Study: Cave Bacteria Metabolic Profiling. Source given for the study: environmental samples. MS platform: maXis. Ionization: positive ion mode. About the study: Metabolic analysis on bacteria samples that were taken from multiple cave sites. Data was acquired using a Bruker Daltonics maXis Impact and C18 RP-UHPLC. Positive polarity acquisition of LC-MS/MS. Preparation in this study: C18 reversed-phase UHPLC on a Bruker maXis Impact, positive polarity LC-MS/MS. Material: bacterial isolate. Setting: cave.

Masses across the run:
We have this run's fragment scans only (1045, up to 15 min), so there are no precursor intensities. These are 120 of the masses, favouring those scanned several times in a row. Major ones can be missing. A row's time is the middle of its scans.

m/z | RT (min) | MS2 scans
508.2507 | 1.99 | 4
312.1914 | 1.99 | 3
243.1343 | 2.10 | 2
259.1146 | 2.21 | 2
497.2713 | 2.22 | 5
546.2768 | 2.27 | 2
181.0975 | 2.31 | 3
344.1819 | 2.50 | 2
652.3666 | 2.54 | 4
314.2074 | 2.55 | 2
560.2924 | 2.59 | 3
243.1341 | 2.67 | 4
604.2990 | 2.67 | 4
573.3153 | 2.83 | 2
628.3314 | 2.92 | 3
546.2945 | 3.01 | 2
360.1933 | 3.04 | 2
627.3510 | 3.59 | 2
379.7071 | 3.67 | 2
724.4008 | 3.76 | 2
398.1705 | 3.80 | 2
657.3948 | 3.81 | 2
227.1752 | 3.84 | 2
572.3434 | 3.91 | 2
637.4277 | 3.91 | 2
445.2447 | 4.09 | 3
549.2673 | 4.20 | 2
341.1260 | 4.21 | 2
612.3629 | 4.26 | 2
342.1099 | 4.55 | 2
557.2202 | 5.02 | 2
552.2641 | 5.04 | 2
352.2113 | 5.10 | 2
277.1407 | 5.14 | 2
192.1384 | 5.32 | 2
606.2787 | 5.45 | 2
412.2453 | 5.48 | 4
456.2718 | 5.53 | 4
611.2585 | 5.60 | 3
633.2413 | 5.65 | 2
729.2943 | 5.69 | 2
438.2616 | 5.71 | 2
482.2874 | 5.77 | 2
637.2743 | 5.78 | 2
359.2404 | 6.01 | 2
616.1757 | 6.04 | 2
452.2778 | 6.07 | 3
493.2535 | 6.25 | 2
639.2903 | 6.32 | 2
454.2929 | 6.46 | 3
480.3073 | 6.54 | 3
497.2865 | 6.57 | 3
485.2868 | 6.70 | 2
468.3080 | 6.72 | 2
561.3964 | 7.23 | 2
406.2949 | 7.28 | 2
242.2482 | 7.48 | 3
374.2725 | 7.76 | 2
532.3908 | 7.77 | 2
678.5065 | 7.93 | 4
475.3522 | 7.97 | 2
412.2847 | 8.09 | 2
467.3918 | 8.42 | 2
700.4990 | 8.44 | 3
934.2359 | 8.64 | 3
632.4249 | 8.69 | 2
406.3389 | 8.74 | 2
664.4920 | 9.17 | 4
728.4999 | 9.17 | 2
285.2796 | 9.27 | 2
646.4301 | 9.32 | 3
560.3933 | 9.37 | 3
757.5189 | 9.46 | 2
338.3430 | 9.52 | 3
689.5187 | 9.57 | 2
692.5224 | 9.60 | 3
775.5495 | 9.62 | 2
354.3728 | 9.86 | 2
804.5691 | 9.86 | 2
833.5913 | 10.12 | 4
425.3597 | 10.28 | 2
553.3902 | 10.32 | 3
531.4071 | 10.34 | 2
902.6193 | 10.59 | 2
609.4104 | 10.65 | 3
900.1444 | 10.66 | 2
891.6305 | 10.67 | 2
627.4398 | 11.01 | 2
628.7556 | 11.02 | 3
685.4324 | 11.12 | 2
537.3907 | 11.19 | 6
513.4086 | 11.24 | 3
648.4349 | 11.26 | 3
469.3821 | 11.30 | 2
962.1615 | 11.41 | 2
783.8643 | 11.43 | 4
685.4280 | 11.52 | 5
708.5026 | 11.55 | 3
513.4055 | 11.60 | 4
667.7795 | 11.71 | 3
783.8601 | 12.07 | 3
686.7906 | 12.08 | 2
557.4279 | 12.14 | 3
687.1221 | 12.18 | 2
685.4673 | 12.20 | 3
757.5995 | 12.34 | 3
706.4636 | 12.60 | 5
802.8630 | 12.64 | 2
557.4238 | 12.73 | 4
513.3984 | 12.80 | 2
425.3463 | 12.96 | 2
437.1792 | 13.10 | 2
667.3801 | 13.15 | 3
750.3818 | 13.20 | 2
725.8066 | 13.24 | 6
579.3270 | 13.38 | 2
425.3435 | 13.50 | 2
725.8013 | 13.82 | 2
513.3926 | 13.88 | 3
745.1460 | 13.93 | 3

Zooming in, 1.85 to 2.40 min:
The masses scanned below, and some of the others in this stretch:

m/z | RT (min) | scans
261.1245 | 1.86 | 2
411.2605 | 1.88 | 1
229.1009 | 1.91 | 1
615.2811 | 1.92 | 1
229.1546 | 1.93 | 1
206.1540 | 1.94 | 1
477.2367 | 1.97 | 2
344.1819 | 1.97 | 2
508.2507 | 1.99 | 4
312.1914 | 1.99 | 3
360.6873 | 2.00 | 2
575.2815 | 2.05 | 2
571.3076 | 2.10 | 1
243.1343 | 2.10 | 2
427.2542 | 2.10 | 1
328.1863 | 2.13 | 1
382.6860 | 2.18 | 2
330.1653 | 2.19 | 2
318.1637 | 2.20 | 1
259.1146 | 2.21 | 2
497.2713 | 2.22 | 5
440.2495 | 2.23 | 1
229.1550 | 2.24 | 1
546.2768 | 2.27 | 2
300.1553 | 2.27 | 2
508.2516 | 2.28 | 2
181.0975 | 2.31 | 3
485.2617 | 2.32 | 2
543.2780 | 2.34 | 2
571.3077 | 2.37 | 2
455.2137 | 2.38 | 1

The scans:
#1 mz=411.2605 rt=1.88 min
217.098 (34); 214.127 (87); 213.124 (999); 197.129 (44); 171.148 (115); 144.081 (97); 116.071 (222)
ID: Likely CC(C)C(N)C(=O)NC(C(=O)N1CCCC1C(=O)N1CCCC1C(=O)O)C(C)C or a close isomer (C20H34N4O5, [M+H]+). (p = 0.75). Class: Polypeptides.
Annotated peaks:
213.124 = C10H17N2O3+
197.129 = C10H17N2O2+
171.148 = C9H19N2O+
144.081 = C10H10N+
116.071 = C5H10NO2+

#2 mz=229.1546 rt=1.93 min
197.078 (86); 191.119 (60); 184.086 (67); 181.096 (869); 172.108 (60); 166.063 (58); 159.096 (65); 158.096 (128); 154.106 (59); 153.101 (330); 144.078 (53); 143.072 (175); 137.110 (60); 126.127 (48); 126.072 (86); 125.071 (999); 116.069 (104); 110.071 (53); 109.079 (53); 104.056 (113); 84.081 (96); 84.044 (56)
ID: Tentative composition C11H21N2O3+. (p = 0.78).
Annotated peaks:
181.096 = C9H13N2O2+
158.096 = C11H12N+
153.101 = C8H13N2O+
143.072 = C7H11O3+
126.127 = C8H16N+
125.071 = C6H9N2O+
84.081 = C5H10N+
84.044 = C4H6NO+

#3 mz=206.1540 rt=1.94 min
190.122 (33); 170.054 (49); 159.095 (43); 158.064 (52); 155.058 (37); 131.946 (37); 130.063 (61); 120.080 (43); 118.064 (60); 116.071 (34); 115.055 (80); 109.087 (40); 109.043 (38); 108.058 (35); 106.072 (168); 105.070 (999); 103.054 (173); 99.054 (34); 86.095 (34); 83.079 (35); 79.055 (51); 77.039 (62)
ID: Tentative composition C13H20NO+. (p = 0.83).
Annotated peaks:
120.080 = C8H10N+
118.064 = C8H8N+
105.070 = C8H9+
103.054 = C8H7+
79.055 = C6H7+
77.039 = C6H5+

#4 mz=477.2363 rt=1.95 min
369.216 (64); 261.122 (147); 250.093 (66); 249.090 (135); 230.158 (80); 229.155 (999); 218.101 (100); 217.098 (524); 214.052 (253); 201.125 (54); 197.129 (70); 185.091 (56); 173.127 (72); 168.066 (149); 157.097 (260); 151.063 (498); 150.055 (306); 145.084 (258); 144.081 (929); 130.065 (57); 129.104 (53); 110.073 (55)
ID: Ion C20H37N4O7S+, likely [M+H]+ of C20H36N4O7S; structure open. (p = 0.86). Class: Polypeptides. This scan alone may not settle the call.
Annotated peaks:
229.155 = C11H21N2O3+
217.098 = C12H13N2O2+
197.129 = C10H17N2O2+
185.091 = C8H13N2O3+
173.127 = C8H17N2O2+
168.066 = C8H10NO3+
157.097 = C7H13N2O2+
150.055 = C8H8NO2+
144.081 = C10H10N+
130.065 = C9H8N+
129.104 = C6H13N2O+
Chance of each structure for C20H36N4O7S [M+H]+:
CCC(C)C(NC(=O)C1CCCN1C(=O)C(CCS(C)=O)NC(=O)C(N)C(C)O)C(=O)O (in silico), p=0.07
CC(C)CC(NC(=O)C1CCCN1C(=O)C(CCS(C)=O)NC(=O)C(N)C(C)O)C(=O)O (in silico), p=0.03
something else, p=0.90

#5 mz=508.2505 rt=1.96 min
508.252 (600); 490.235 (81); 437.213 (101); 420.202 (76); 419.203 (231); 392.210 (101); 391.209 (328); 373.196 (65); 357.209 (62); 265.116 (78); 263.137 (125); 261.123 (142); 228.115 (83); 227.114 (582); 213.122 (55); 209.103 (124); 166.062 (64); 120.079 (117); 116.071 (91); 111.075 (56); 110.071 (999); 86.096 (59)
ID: Ion C22H34N7O7+, likely [M+H]+ of C22H33N7O7; structure open. This scan alone may not settle the call. (p = 0.82).
Annotated peaks:
508.252 = C22H34N7O7+ (precursor)
490.235 = C22H32N7O6+
437.213 = C19H29N6O6+
420.202 = C18H26N7O5+
419.203 = C19H27N6O5+
391.209 = C18H27N6O4+
261.123 = C14H17N2O3+
166.062 = C7H8N3O2+
120.079 = C8H10N+
116.071 = C5H10NO2+
110.071 = C5H8N3+
86.096 = C5H12N+

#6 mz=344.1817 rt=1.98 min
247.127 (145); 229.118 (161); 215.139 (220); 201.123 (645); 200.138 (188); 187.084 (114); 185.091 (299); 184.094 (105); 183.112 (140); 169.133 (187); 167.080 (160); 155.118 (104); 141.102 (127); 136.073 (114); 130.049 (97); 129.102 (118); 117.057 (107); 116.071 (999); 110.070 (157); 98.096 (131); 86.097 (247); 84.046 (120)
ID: Tentative composition C15H26N3O6+. (p = 0.61).
Annotated peaks:
247.127 = C10H19N2O5+
229.118 = C10H17N2O4+
215.139 = C10H19N2O3+
201.123 = C9H17N2O3+
200.138 = C9H18N3O2+
185.091 = C8H13N2O3+
184.094 = C4H14N3O5+
183.112 = C9H15N2O2+
169.133 = C9H17N2O+
167.080 = C8H11N2O2+
155.118 = C8H15N2O+
141.102 = C7H13N2O+
130.049 = C5H8NO3+
129.102 = C6H13N2O+
116.071 = C5H10NO2+
110.070 = C5H8N3+
98.096 = C6H12N+
86.097 = C5H12N+
84.046 = C4H6NO+
Chance of each structure for C15H25N3O6 [M+H]+:
Leu-Asp-Pro, CC(C)CC(N)C(=O)NC(CC(=O)O)C(=O)N1CCCC1C(=O)O, p=0.14
Asp-Ile-Pro, CCC(C)C(NC(=O)C(N)CC(=O)O)C(=O)N1CCCC1C(=O)O, p=0.11
Glu-Val-Pro, CC(C)C(NC(=O)C(N)CCC(=O)O)C(=O)N1CCCC1C(=O)O, p=0.09
Asp-Leu-Pro, CC(C)CC(NC(=O)C(N)CC(=O)O)C(=O)N1CCCC1C(=O)O, p=0.09
something else, p=0.57

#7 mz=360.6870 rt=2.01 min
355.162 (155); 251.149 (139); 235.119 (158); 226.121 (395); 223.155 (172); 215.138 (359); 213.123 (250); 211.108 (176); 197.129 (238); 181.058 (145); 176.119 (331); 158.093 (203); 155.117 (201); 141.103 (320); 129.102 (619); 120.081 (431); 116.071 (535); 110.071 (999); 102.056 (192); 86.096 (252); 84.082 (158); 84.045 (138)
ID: Small ions: 116.071 C5H10NO2+, 102.056 C4H8NO2+, 86.096 C5H12N+, 84.082 C5H10N+. Often a marker: 86.096 (leucine or isoleucine immonium), 84.082 (lysine or pipecolate immonium); isomers are possible.

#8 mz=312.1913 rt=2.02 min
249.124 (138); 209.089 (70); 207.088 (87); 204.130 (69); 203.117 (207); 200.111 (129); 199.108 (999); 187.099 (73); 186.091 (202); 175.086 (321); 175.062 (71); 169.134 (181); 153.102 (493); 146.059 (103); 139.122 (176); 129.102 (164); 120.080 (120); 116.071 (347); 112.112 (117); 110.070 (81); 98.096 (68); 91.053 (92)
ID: [M+H]+ of C15H25N3O4; a weak lead is Val-pro-pro, CC(C)C(N)C(=O)N1CCCC1C(=O)N1CCCC1C(=O)O or something close to it. This scan alone may not settle the call. (p = 0.64).
Annotated peaks:
249.124 = C13H17N2O3+
203.117 = C12H15N2O+
199.108 = C9H15N2O3+
186.091 = C12H12NO+
169.134 = C9H17N2O+
153.102 = C8H13N2O+
146.059 = C9H8NO+
139.122 = C8H15N2+
129.102 = C6H13N2O+
120.080 = C8H10N+
116.071 = C5H10NO2+
112.112 = C7H14N+
110.070 = C5H8N3+
98.096 = C6H12N+
91.053 = C7H7+
Chance of each structure for C15H25N3O4 [M+H]+:
Val-pro-pro, CC(C)C(N)C(=O)N1CCCC1C(=O)N1CCCC1C(=O)O, p=0.35
something else, p=0.65

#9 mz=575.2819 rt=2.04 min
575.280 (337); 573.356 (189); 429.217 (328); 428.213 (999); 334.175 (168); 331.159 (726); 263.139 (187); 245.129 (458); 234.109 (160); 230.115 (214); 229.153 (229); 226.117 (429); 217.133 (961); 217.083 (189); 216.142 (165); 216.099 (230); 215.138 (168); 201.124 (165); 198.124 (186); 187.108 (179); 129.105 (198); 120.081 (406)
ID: Likely NC(=O)CCC(NC(=O)C1CCCN1C(=O)C1CCCN1C(=O)C(N)Cc1ccccc1)C(=O)NC(CO)C(=O)O or a close isomer (C27H38N6O8, [M+H]+). (p = 0.73).
Annotated peaks:
575.280 = C27H39N6O8+ (precursor)
263.139 = C14H19N2O3+
245.129 = C14H17N2O2+
234.109 = C8H16N3O5+
230.115 = C9H16N3O4+
229.153 = C11H21N2O3+
217.133 = C13H17N2O+
216.099 = C8H14N3O4+
215.138 = C10H19N2O3+
201.124 = C9H17N2O3+
198.124 = C9H16N3O2+
187.108 = C8H15N2O3+
120.081 = C8H10N+

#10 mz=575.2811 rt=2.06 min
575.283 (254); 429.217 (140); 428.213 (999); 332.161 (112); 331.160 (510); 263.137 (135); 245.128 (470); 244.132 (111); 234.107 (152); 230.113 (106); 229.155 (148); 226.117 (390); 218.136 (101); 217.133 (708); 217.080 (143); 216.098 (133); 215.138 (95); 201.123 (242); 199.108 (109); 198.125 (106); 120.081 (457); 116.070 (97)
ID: Likely NC(=O)CCC(NC(=O)C1CCCN1C(=O)C1CCCN1C(=O)C(N)Cc1ccccc1)C(=O)NC(CO)C(=O)O or a close isomer (C27H38N6O8, [M+H]+). (p = 0.73). Class: Polypeptides.
Annotated peaks:
575.283 = C27H39N6O8+ (precursor)
245.128 = C14H17N2O2+
244.132 = C15H18NO2+
234.107 = C8H16N3O5+
230.113 = C9H16N3O4+
229.155 = C11H21N2O3+
226.117 = C10H16N3O3+
217.133 = C13H17N2O+
216.098 = C8H14N3O4+
201.123 = C9H17N2O3+
199.108 = C9H15N2O3+
198.125 = C9H16N3O2+
120.081 = C8H10N+
116.070 = C5H10NO2+

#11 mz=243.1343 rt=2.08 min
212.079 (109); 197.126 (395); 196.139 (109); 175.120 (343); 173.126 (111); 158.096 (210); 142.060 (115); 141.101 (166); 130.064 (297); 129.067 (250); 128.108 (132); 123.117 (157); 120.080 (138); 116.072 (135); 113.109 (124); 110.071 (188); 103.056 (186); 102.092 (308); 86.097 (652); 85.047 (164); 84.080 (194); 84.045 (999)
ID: Tentative composition C11H19N2O4+. (p = 0.80). Class: Carboxylic acids and derivatives.
Annotated peaks:
197.126 = C10H17N2O2+
141.101 = C7H13N2O+
130.064 = C9H8N+
129.067 = C5H9N2O2+
128.108 = C7H14NO+
123.117 = C9H15+
120.080 = C8H10N+
116.072 = C5H10NO2+
113.109 = C6H13N2+
103.056 = C8H7+
102.092 = C5H12NO+
86.097 = C5H12N+
84.080 = C5H10N+
84.045 = C4H6NO+
Chance of each structure for C11H18N2O4 [M+H]+:
Pyroglutamylleucine, CC(C)CC(NC(=O)C1CCC(=O)N1)C(=O)O, p=0.15
PyroglutamylIsoleucine, CCC(C)C(NC(=O)C1CCC(=O)N1)C(=O)O, p=0.03
something else, p=0.82

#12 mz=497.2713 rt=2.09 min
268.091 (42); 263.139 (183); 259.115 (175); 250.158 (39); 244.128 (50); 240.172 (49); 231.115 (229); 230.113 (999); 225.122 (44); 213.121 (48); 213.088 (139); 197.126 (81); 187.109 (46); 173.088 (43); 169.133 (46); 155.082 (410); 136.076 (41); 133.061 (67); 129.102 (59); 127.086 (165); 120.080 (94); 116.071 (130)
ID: Tentative composition C22H37N6O7+. (p = 0.58).
Annotated peaks:
263.139 = C14H19N2O3+
244.128 = C10H18N3O4+
230.113 = C9H16N3O4+
187.109 = C8H15N2O3+
169.133 = C9H17N2O+
155.082 = C7H11N2O2+
136.076 = C8H10NO+
133.061 = C4H9N2O3+
129.102 = C6H13N2O+
127.086 = C6H11N2O+
120.080 = C8H10N+
116.071 = C5H10NO2+

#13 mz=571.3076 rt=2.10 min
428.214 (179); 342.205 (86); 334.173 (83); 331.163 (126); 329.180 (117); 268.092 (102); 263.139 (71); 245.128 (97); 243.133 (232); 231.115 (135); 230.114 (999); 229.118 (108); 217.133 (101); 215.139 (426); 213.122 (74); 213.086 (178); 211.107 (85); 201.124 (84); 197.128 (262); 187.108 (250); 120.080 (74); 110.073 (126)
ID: Ion C25H43N6O9+, likely [M+H]+ of C25H42N6O9; structure open. This scan alone may not settle the call. (p = 0.89).
Annotated peaks:
263.139 = C14H19N2O3+
245.128 = C14H17N2O2+
230.114 = C9H16N3O4+
217.133 = C13H17N2O+
215.139 = C10H19N2O3+
211.107 = C10H15N2O3+
201.124 = C9H17N2O3+
197.128 = C10H17N2O2+
187.108 = C8H15N2O3+
120.080 = C8H10N+
Chance of each structure for C25H42N6O9 [M+H]+:
CCC(C)C(NC(=O)C(N)CCC(=O)O)C(=O)NC(C(=O)N1CCCC1C(=O)NC(CC(N)=O)C(=O)O)C(C)C, p=0.40
something else, p=0.60

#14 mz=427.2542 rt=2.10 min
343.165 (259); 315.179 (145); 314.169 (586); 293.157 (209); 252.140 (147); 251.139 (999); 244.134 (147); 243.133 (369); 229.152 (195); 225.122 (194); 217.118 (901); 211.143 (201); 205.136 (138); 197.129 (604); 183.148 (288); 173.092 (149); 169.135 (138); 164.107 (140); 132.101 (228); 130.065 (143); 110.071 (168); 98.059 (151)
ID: Ion C20H35N4O6+, likely [M+H]+ of C20H34N4O6; structure open. This scan alone may not settle the call. (p = 0.88).
Annotated peaks:
343.165 = C14H23N4O6+
314.169 = C14H24N3O5+
251.139 = C13H19N2O3+
243.133 = C11H19N2O4+
229.152 = C11H21N2O3+
217.118 = C9H17N2O4+
211.143 = C11H19N2O2+
197.129 = C10H17N2O2+
183.148 = C10H19N2O+
173.092 = C7H13N2O3+
169.135 = C9H17N2O+
164.107 = C10H14NO+
132.101 = C6H14NO2+
130.065 = C9H8N+
110.071 = C5H8N3+
98.059 = C5H8NO+

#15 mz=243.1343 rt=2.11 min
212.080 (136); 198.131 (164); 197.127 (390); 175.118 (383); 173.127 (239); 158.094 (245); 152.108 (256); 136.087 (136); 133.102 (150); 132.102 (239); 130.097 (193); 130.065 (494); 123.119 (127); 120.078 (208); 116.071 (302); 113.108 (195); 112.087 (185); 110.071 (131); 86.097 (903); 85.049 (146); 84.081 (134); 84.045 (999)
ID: Ion C11H19N2O4+, likely [M+H]+ of C11H18N2O4; structure open. (p = 0.78).
Annotated peaks:
197.127 = C10H17N2O2+
173.127 = C8H17N2O2+
152.108 = C9H14NO+
133.102 = C10H13+
132.102 = C6H14NO2+
130.065 = C9H8N+
116.071 = C5H10NO2+
113.108 = C6H13N2+
86.097 = C5H12N+
84.081 = C5H10N+
84.045 = C4H6NO+
Chance of each structure for C11H18N2O4 [M+H]+:
Pyroglutamylleucine, CC(C)CC(NC(=O)C1CCC(=O)N1)C(=O)O, p=0.14
2-[(5-oxopyrrolidine-2-carbonyl)amino]hexanoic acid, CCCCC(NC(=O)C1CCC(=O)N1)C(=O)O, p=0.04
something else, p=0.82

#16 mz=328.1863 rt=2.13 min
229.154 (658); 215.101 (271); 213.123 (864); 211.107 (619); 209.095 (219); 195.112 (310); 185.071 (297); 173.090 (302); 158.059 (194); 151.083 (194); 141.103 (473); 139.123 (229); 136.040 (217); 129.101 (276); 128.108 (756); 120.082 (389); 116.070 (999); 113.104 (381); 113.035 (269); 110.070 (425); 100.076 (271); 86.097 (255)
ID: Tentative composition C15H26N3O5+. This ion alone may not settle the call. (p = 0.53).
Annotated peaks:
229.154 = C11H21N2O3+
215.101 = C9H15N2O4+
213.123 = C10H17N2O3+
211.107 = C10H15N2O3+
195.112 = C10H15N2O2+
173.090 = C7H13N2O3+
158.059 = C10H8NO+
141.103 = C7H13N2O+
139.123 = C8H15N2+
136.040 = C7H6NO2+
129.101 = C6H13N2O+
128.108 = C7H14NO+
120.082 = C8H10N+
116.070 = C5H10NO2+
113.035 = C4H5N2O2+
110.070 = C5H8N3+
100.076 = C5H10NO+
86.097 = C5H12N+

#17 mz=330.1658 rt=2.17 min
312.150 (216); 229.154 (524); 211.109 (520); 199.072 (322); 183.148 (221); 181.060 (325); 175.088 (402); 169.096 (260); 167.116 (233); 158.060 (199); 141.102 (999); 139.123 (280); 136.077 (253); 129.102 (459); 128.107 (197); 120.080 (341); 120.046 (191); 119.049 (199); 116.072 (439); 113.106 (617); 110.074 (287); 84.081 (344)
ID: Small ions: 116.072 C5H10NO2+, 113.106 C6H13N2+, 84.081 C5H10N+. Often a marker: 84.081 (lysine or pipecolate immonium); isomers are possible. Formula candidates: C14H24N3O6+ 0.23.

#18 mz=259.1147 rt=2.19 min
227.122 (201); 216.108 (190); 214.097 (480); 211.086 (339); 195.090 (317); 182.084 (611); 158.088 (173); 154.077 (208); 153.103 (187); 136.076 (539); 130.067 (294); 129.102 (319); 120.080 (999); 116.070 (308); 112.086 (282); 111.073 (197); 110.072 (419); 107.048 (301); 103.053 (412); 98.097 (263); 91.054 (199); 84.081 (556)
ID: Losses from the precursor: HNCO to 216.108. Small ions: 116.070 C5H10NO2+, 98.097 C6H12N+, 84.081 C5H10N+. Often a marker: 84.081 (lysine or pipecolate immonium); isomers are possible.

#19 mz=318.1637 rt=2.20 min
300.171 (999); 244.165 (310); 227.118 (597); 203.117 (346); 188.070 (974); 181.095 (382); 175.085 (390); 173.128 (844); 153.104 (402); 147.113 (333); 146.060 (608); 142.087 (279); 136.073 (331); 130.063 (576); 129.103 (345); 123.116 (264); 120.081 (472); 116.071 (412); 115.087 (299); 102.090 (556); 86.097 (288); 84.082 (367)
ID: Tentative composition C13H24N3O6+. This scan alone may not settle the call. (p = 0.62).
Annotated peaks:
244.165 = C11H22N3O3+
203.117 = C12H15N2O+
188.070 = C11H10NO2+
173.128 = C8H17N2O2+
153.104 = C8H13N2O+
147.113 = C6H15N2O2+
146.060 = C9H8NO+
142.087 = C7H12NO2+
129.103 = C6H13N2O+
123.116 = C9H15+
120.081 = C8H10N+
116.071 = C5H10NO2+
115.087 = C5H11N2O+
102.090 = C5H12NO+
86.097 = C5H12N+
84.082 = C5H10N+

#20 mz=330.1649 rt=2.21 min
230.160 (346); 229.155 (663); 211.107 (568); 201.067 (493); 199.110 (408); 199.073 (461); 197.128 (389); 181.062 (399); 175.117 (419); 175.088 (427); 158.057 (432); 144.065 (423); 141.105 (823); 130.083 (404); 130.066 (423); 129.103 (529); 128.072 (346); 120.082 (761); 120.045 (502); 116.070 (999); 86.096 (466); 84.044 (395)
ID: Small ions: 116.070 C5H10NO2+, 86.096 C5H12N+. Often a marker: 86.096 (leucine or isoleucine immonium); isomers are possible.

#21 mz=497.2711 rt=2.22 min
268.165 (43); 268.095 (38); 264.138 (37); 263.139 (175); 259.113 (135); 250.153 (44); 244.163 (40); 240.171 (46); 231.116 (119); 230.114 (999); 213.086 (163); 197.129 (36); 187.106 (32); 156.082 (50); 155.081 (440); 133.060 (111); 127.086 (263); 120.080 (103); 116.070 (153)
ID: [M+H]+ of C22H36N6O7; a weak lead is CCC(C)C(NC(=O)C1CCCN1C(=O)CN)C(=O)N1CCCC1C(=O)NC(CC(N)=O)C(=O)O or something close to it. (p = 0.52). Class: Polypeptides.
Annotated peaks:
268.165 = C13H22N3O3+
263.139 = C14H19N2O3+
244.163 = C11H22N3O3+
240.171 = C12H22N3O2+
230.114 = C9H16N3O4+
155.081 = C7H11N2O2+
133.060 = C4H9N2O3+
127.086 = C6H11N2O+
120.080 = C8H10N+
116.070 = C5H10NO2+

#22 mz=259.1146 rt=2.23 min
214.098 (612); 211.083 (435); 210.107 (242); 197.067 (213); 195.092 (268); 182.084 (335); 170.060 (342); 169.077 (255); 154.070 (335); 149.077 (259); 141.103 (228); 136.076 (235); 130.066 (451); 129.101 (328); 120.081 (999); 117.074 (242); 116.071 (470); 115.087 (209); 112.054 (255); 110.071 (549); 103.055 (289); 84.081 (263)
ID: Small ions: 116.071 C5H10NO2+, 115.087 C5H11N2O+, 84.081 C5H10N+. Often a marker: 84.081 (lysine or pipecolate immonium); isomers are possible.

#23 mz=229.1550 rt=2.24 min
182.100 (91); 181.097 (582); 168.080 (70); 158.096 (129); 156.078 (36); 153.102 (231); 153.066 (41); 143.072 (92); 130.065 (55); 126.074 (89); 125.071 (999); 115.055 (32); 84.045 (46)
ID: Tentative composition C11H21N2O3+. (p = 0.78).
Annotated peaks:
181.097 = C9H13N2O2+
158.096 = C11H12N+
153.102 = C8H13N2O+
143.072 = C7H11O3+
130.065 = C9H8N+
125.071 = C6H9N2O+
84.045 = C4H6NO+

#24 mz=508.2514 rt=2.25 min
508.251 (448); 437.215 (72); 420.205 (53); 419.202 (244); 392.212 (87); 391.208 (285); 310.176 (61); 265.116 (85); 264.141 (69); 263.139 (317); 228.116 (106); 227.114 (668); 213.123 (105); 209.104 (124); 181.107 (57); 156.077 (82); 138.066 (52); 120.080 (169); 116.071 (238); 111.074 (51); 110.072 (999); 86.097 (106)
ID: Ion C22H34N7O7+, likely [M+H]+ of C22H33N7O7; structure open. (p = 0.87).
Annotated peaks:
508.251 = C22H34N7O7+ (precursor)
437.215 = C19H29N6O6+
419.202 = C19H27N6O5+
391.208 = C18H27N6O4+
263.139 = C14H19N2O3+
213.123 = C10H17N2O3+
156.077 = C6H10N3O2+
138.066 = C6H8N3O+
120.080 = C8H10N+
116.071 = C5H10NO2+
110.072 = C5H8N3+
86.097 = C5H12N+
Chance of each structure for C22H33N7O7 [M+H]+:
CCC(C)C(NC(=O)CNC(=O)C1CCC(=O)N1)C(=O)NC(Cc1cnc[nH]1)C(=O)NC(C)C(=O)O (in silico), p=0.21
something else, p=0.79

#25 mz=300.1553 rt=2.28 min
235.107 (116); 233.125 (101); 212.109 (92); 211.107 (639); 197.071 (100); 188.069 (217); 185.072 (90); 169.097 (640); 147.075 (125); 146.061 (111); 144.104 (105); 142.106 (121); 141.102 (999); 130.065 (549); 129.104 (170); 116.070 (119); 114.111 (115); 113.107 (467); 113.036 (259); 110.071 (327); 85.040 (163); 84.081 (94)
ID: Tentative composition C13H22N3O5+. This scan alone may not settle the call. (p = 0.71).
Annotated peaks:
235.107 = C12H15N2O3+
211.107 = C10H15N2O3+
197.071 = C12H9N2O+
188.069 = C11H10NO2+
185.072 = C11H9N2O+
169.097 = C8H13N2O2+
147.075 = C5H11N2O3+
146.061 = C9H8NO+
144.104 = C7H14NO2+
141.102 = C7H13N2O+
130.065 = C9H8N+
129.104 = C6H13N2O+
116.070 = C5H10NO2+
113.107 = C6H13N2+
113.036 = C4H5N2O2+
110.071 = C5H8N3+
85.040 = C3H5N2O+
84.081 = C5H10N+

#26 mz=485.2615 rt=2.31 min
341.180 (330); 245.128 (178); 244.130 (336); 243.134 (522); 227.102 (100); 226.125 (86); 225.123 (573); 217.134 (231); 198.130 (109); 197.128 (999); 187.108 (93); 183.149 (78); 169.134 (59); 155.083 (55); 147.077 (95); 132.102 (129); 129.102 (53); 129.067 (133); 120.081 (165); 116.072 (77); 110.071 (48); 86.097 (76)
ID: Tentative composition C22H37N4O8+. (p = 0.63).
Annotated peaks:
341.180 = C15H25N4O5+
245.128 = C14H17N2O2+
244.130 = C10H18N3O4+
243.134 = C11H19N2O4+
227.102 = C10H15N2O4+
225.123 = C11H17N2O3+
217.134 = C13H17N2O+
197.128 = C10H17N2O2+
187.108 = C8H15N2O3+
183.149 = C10H19N2O+
169.134 = C9H17N2O+
155.083 = C7H11N2O2+
147.077 = C5H11N2O3+
132.102 = C6H14NO2+
129.102 = C6H13N2O+
129.067 = C5H9N2O2+
120.081 = C8H10N+
116.072 = C5H10NO2+
110.071 = C5H8N3+
86.097 = C5H12N+

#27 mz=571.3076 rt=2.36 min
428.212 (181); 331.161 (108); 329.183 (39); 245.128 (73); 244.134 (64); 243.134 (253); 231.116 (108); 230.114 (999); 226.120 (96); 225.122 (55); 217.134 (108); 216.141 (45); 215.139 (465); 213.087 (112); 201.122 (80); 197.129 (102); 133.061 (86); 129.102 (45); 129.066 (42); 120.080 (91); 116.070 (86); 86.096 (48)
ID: Tentative composition C25H43N6O9+. (p = 0.57).
Annotated peaks:
428.212 = C18H30N5O7+
245.128 = C14H17N2O2+
230.114 = C9H16N3O4+
226.120 = C10H16N3O3+
225.122 = C11H17N2O3+
217.134 = C13H17N2O+
215.139 = C10H19N2O3+
197.129 = C10H17N2O2+
133.061 = C4H9N2O3+
129.102 = C6H13N2O+
129.066 = C5H9N2O2+
120.080 = C8H10N+
116.070 = C5H10NO2+
86.096 = C5H12N+
Chance of each structure for C25H42N6O9 [M+H]+:
CCC(C)C(NC(=O)C(N)CCC(=O)O)C(=O)NC(C(=O)N1CCCC1C(=O)NC(CC(N)=O)C(=O)O)C(C)C, p=0.29
something else, p=0.71

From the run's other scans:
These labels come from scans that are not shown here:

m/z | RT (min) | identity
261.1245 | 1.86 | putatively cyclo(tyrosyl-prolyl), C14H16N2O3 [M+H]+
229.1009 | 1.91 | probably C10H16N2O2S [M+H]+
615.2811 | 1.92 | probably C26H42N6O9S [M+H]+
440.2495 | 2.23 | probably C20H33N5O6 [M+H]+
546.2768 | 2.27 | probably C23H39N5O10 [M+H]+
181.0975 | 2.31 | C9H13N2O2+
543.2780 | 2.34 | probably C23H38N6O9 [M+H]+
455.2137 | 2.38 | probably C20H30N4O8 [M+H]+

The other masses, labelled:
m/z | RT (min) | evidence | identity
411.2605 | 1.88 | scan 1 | likely CC(C)C(N)C(=O)NC(C(=O)N1CCCC1C(=O)N1CCCC1C(=O)O)C(C)C or an isomer, C20H34N4O5 [M+H]+
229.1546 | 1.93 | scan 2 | tentatively C11H21N2O3+
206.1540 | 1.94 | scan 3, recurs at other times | tentatively C13H20NO+ (perhaps background, or a peak's tail)
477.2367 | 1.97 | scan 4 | probably C20H36N4O7S [M+H]+
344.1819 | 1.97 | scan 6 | tentatively C15H26N3O6+
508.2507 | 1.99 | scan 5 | probably C22H33N7O7 [M+H]+
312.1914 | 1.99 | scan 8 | tentatively Val-pro-pro or an isomer, C15H25N3O4 [M+H]+
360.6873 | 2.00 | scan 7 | unknown
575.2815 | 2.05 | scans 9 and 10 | likely NC(=O)CCC(NC(=O)C1CCCN1C(=O)C1CCCN1C(=O)C(N)Cc1ccccc1)C(=O)NC(CO)C(=O)O or an isomer, C27H38N6O8 [M+H]+
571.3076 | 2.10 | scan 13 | probably C25H42N6O9 [M+H]+
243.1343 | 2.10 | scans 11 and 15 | probably C11H18N2O4 [M+H]+
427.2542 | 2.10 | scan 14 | probably C20H34N4O6 [M+H]+
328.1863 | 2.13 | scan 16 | tentatively C15H26N3O5+
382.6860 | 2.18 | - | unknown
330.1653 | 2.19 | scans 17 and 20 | unknown
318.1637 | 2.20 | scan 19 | tentatively C13H24N3O6+
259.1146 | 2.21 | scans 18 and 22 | unknown
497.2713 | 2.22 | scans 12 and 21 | tentatively CCC(C)C(NC(=O)C1CCCN1C(=O)CN)C(=O)N1CCCC1C(=O)NC(CC(N)=O)C(=O)O or an isomer, C22H36N6O7 [M+H]+
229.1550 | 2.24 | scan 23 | tentatively C11H21N2O3+
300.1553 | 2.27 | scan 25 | tentatively C13H22N3O5+
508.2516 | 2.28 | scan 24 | probably C22H33N7O7 [M+H]+
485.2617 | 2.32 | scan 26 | tentatively C22H37N4O8+
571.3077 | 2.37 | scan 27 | tentatively C25H43N6O9+